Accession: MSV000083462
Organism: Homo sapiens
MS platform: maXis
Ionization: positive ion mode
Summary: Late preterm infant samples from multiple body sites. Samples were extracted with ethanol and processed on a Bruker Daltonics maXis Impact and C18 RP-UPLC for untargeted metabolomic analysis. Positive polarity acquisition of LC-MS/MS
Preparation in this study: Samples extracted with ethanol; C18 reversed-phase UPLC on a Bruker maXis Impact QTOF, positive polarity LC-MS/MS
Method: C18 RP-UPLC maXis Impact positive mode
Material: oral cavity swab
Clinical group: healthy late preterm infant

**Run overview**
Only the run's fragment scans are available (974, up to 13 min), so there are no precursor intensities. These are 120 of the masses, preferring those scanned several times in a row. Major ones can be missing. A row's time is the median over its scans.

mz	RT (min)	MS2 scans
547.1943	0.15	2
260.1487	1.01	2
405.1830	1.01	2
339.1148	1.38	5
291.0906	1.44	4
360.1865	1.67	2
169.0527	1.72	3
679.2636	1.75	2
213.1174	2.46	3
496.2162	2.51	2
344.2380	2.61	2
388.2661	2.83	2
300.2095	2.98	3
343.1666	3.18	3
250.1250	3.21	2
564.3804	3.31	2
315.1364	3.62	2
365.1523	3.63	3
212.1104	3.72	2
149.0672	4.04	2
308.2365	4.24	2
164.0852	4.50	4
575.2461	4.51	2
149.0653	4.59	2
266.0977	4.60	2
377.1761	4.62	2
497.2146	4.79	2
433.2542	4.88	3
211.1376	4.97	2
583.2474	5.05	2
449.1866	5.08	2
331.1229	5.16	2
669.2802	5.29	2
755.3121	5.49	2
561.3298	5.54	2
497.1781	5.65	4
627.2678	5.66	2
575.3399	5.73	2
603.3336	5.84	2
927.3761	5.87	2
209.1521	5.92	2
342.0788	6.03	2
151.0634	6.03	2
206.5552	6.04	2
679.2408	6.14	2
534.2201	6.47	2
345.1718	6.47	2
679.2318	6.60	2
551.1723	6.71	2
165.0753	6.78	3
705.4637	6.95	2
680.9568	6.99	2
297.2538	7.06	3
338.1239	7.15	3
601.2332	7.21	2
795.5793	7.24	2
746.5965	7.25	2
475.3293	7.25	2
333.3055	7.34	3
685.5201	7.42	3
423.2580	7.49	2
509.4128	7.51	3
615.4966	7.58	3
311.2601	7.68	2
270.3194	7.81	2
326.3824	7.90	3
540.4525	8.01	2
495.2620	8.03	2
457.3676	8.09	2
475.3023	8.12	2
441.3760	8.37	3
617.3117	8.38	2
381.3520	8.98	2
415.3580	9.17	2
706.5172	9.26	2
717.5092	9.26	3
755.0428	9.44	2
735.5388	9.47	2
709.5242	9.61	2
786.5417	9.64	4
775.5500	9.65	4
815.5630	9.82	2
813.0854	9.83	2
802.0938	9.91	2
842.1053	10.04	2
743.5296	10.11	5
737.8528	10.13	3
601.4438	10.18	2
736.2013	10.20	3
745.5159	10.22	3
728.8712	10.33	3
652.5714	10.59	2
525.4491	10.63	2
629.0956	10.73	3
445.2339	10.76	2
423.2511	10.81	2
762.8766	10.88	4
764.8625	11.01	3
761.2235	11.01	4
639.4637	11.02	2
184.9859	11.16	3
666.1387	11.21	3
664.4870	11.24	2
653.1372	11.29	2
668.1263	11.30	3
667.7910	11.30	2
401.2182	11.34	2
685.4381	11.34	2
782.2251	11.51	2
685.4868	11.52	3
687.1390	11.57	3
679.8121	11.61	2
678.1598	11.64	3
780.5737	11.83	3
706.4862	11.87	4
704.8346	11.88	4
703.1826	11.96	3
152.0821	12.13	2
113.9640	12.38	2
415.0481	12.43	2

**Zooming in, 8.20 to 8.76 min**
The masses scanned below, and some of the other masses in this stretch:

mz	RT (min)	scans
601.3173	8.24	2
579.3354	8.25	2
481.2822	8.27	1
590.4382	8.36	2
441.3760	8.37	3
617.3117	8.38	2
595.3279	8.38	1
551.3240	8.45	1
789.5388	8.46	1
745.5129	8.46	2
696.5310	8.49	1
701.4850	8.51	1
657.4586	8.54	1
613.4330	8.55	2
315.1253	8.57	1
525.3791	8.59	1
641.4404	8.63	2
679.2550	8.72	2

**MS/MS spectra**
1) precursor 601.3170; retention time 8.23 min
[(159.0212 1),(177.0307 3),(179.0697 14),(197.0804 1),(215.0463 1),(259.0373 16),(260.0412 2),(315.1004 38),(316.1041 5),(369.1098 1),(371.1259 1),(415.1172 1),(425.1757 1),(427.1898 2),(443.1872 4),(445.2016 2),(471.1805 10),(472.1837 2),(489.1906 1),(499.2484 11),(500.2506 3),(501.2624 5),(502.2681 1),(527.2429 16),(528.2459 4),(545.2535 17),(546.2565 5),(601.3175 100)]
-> Likely formula C28H51O10P ([M+Na]+, ion C28H51NaO10P+). A better scan would help confirm this.
Peak assignments:
- 601.3175 = C28H51NaO10P+ (precursor)
- 545.2535 = C24H43NaO10P+ (loss of C4H8)
- 527.2429 = C24H41NaO9P+ (loss of C4H10O)
- 471.1805 = C20H33NaO9P+ (loss of C8H18O)

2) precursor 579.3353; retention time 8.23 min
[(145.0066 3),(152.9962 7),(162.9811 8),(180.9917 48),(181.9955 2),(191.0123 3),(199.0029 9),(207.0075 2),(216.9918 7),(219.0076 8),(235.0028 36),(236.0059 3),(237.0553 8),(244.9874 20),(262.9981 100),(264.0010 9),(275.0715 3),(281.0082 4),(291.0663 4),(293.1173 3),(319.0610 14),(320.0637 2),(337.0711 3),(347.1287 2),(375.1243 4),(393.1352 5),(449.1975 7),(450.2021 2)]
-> Elutes with scan 1, and the two masses fit one molecule, C28H51O10P, as [M+Na]+ there and [M+H]+ here. That would make the ion C28H52O10P+.

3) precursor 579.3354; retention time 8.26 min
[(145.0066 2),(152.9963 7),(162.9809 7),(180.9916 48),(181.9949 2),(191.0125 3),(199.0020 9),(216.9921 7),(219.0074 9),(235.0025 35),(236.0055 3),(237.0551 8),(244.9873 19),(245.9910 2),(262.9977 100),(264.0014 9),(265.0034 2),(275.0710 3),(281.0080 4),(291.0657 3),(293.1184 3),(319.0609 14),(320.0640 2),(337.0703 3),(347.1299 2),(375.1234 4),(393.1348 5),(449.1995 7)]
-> Appears at about the same time as scan 1, and the two masses fit one molecule, C28H51O10P, as [M+Na]+ there and [M+H]+ here. That would make the ion C28H52O10P+.

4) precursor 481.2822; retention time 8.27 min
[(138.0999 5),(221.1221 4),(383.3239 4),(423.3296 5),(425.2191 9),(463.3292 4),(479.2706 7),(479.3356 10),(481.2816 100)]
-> Best ion formula, uncertain: C32H37N2O2+. A better scan would help confirm this.

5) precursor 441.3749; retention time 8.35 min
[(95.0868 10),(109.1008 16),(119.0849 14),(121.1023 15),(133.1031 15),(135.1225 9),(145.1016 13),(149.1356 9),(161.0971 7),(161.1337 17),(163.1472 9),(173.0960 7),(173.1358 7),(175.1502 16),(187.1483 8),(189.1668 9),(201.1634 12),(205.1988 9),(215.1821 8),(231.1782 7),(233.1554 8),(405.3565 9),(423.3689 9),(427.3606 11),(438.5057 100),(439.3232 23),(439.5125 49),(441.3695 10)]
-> The ion is C30H49O2+. A better scan would help confirm this. Some main peaks are unassigned, so the spectrum may be mixed.

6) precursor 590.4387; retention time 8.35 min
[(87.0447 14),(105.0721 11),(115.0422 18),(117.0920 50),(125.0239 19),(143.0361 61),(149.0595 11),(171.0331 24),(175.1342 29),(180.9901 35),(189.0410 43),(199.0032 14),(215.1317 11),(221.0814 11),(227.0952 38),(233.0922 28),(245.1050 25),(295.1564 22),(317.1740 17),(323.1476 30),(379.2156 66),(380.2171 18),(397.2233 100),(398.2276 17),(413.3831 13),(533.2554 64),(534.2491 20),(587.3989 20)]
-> Small ions: 87.0447 C4H7O2+.

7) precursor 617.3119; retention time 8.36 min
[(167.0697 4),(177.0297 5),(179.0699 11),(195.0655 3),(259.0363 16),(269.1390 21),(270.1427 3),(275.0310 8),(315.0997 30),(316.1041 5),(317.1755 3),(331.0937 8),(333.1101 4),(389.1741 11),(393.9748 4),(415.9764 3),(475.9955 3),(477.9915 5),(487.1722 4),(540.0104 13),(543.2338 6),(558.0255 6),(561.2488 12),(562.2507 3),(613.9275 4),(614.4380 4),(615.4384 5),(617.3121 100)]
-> Losses from the precursor: C4H8 to 561.2488.

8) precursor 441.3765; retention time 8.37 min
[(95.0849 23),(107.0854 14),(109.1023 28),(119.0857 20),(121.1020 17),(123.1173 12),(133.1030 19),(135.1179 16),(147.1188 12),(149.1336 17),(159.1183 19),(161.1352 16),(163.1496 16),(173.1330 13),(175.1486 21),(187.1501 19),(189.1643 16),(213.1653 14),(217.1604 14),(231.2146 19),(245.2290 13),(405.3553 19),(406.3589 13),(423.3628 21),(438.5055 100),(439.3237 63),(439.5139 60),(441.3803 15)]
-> The ion is C30H49O2+. A better scan would help confirm this.
Peak assignments:
- 423.3628 = C30H47O+ (loss of H2O)
- 405.3553 = C30H45+ (loss of 2 H2O)
- 245.2290 = C18H29+ (loss of C12H20O2)
- 217.1604 = C15H21O+
- 213.1653 = C16H21+
- 189.1643 = C14H21+
- 187.1501 = C14H19+
- 175.1486 = C13H19+
- 173.1330 = C13H17+
- 163.1496 = C12H19+
- 159.1183 = C12H15+
- 149.1336 = C11H17+
- 147.1188 = C11H15+
- 135.1179 = C10H15+
- 133.1030 = C10H13+
- 123.1173 = C9H15+
- 121.1020 = C9H13+
- 119.0857 = C9H11+
- 109.1023 = C8H13+
- 107.0854 = C8H11+
- 95.0849 = C7H11+

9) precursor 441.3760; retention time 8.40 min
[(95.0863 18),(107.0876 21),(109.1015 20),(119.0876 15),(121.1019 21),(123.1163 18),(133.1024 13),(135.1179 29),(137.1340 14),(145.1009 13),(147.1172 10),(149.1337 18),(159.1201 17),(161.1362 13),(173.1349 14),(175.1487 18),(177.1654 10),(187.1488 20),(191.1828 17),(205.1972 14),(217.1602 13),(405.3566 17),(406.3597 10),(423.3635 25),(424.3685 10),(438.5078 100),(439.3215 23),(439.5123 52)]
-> The ion is C30H49O2+. A better scan would help confirm this.
Peak assignments:
- 423.3635 = C30H47O+ (loss of H2O)
- 405.3566 = C30H45+ (loss of 2 H2O)
- 217.1602 = C15H21O+
- 205.1972 = C15H25+
- 187.1488 = C14H19+
- 177.1654 = C13H21+
- 175.1487 = C13H19+
- 149.1337 = C11H17+
- 147.1172 = C11H15+
- 145.1009 = C11H13+
- 137.1340 = C10H17+
- 135.1179 = C10H15+
- 133.1024 = C10H13+
- 123.1163 = C9H15+
- 121.1019 = C9H13+
- 119.0876 = C9H11+
- 109.1015 = C8H13+
- 107.0876 = C8H11+
- 95.0863 = C7H11+

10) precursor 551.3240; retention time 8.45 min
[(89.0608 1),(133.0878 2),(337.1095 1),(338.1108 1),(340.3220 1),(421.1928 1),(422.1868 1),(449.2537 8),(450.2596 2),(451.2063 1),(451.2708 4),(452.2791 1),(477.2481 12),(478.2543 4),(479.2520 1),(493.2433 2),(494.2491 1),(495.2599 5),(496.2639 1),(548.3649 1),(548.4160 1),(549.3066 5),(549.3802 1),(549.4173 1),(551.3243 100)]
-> Best ion formula, uncertain: C33H44FN2O4+. A better scan would help confirm this.
Possible structures for C33H43FN2O4 [M+H]+ (probability):
- Cc1nc2c(cc(C3CCC(C)(C)CC3)n2C)c(-c2cc(F)c3c(c2C)CCCO3)c1C(OC(C)(C)C)C(=O)O, p=27%
- none of these, p=73%
Peak assignments:
- 551.3243 = C33H44FN2O4+ (precursor)
- 477.2481 = C30H34FO4+ (loss of C3H10N2)
- 451.2708 = C31H35N2O+
- 451.2063 = C26H28FN2O4+ (loss of C7H16)
- 449.2537 = C29H34FO3+ (loss of C4H10N2O)
- 421.1928 = C25H26FN2O3+ (loss of C8H18O)

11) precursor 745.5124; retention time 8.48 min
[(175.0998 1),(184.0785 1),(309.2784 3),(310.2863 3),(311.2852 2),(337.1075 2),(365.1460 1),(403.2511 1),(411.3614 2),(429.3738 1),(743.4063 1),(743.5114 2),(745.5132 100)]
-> Best ion formula, uncertain: C38H74NaO12+. This ion alone may not settle the call.

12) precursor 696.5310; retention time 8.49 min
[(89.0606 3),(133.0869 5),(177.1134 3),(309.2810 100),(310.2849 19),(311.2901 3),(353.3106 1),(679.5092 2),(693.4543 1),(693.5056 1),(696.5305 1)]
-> [M+NH4]+ of C36H70O11; a weak lead is CCCCCCCCC=CCCCCCCCC(=O)OCCOCCOCCOCCOCCOCCOCCOCCOCCO or something close to it.
Peak assignments:
- 696.5305 = C36H74NO11+ (precursor)
- 309.2810 = C20H37O2+
- 133.0869 = C6H13O3+

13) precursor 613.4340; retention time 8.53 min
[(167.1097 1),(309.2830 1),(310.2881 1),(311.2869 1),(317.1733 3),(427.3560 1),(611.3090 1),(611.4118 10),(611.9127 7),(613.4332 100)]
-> Best ion formula, uncertain: C32H62NaO9+. This ion alone may not settle the call.

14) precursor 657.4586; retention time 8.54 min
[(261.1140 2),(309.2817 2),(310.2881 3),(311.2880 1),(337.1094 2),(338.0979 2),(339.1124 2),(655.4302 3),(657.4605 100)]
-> Best ion formula, uncertain: C34H66NaO10+. A better scan would help confirm this.

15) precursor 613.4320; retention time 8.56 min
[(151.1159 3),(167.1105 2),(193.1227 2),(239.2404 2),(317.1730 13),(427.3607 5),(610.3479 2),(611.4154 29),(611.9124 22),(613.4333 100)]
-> Best ion formula, uncertain: C32H62NaO9+. This ion alone may not settle the call.

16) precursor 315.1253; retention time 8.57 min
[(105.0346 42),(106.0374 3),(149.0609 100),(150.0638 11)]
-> Likely Diethylene glycol dibenzoate, O=C(OCCOCCOC(=O)c1ccccc1)c1ccccc1 or a close isomer (C18H18O5, [M+H]+).
Possible structures for C18H18O5 [M+H]+ (probability):
- Diethylene glycol dibenzoate, O=C(OCCOCCOC(=O)c1ccccc1)c1ccccc1, p=45%
- none of these, p=55%
Peak assignments:
- 149.0609 = C9H9O2+ (loss of C9H10O3)
- 105.0346 = C7H5O+

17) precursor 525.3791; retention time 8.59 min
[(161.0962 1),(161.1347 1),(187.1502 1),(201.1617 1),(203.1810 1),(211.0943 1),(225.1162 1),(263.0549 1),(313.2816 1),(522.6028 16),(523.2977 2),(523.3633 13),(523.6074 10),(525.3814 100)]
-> The ion is C28H54NaO7+. A better scan would help confirm this.

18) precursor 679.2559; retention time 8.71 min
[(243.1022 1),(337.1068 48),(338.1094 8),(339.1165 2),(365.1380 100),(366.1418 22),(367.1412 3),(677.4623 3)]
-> Ranked ion formulas (unconfirmed): C33H43O15+, score 0.14.

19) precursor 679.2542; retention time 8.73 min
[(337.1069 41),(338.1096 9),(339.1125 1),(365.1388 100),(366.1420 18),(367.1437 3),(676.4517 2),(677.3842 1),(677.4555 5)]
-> Ranked ion formulas (unconfirmed): C40H39O10+, score 0.20.

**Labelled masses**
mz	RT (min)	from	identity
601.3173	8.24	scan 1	probably C28H51O10P [M+Na]+
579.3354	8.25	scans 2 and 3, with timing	probably [M+H]+ of the molecule that gives 601.3173 (C28H51O10P)
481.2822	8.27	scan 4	tentatively C32H37N2O2+
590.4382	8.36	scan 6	unknown
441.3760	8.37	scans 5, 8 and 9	probably C30H49O2+ (the spectrum may be mixed)
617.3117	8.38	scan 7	unknown
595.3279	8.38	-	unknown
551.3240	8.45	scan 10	tentatively C33H44FN2O4+
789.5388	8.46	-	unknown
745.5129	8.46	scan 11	tentatively C38H74NaO12+
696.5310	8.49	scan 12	tentatively CCCCCCCCC=CCCCCCCCC(=O)OCCOCCOCCOCCOCCOCCOCCOCCOCCO or an isomer, C36H70O11 [M+NH4]+, usually a lab contaminant
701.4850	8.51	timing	probably [M+Na]+ of the molecule that gives 696.5310 (C36H70O11), usually a lab contaminant
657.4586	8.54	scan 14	tentatively C34H66NaO10+
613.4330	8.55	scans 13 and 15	tentatively C32H62NaO9+
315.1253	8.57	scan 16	likely Diethylene glycol dibenzoate or an isomer, C18H18O5 [M+H]+, usually a lab contaminant
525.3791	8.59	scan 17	probably C28H54NaO7+
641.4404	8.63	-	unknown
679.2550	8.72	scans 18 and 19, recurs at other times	unknown (perhaps background, or a peak's tail)

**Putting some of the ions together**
- At 8.24 min, 2 masses probably come from one molecule, C28H51O10P: 601.3173 [M+Na]+ and 579.3354 [M+H]+.
- At 8.49 min, 2 masses probably come from one molecule, tentatively CCCCCCCCC=CCCCCCCCC(=O)OCCOCCOCCOCCOCCOCCOCCOCCOCCO or an isomer (C36H70O11), usually a lab contaminant: 696.5310 [M+NH4]+ and 701.4850 [M+Na]+.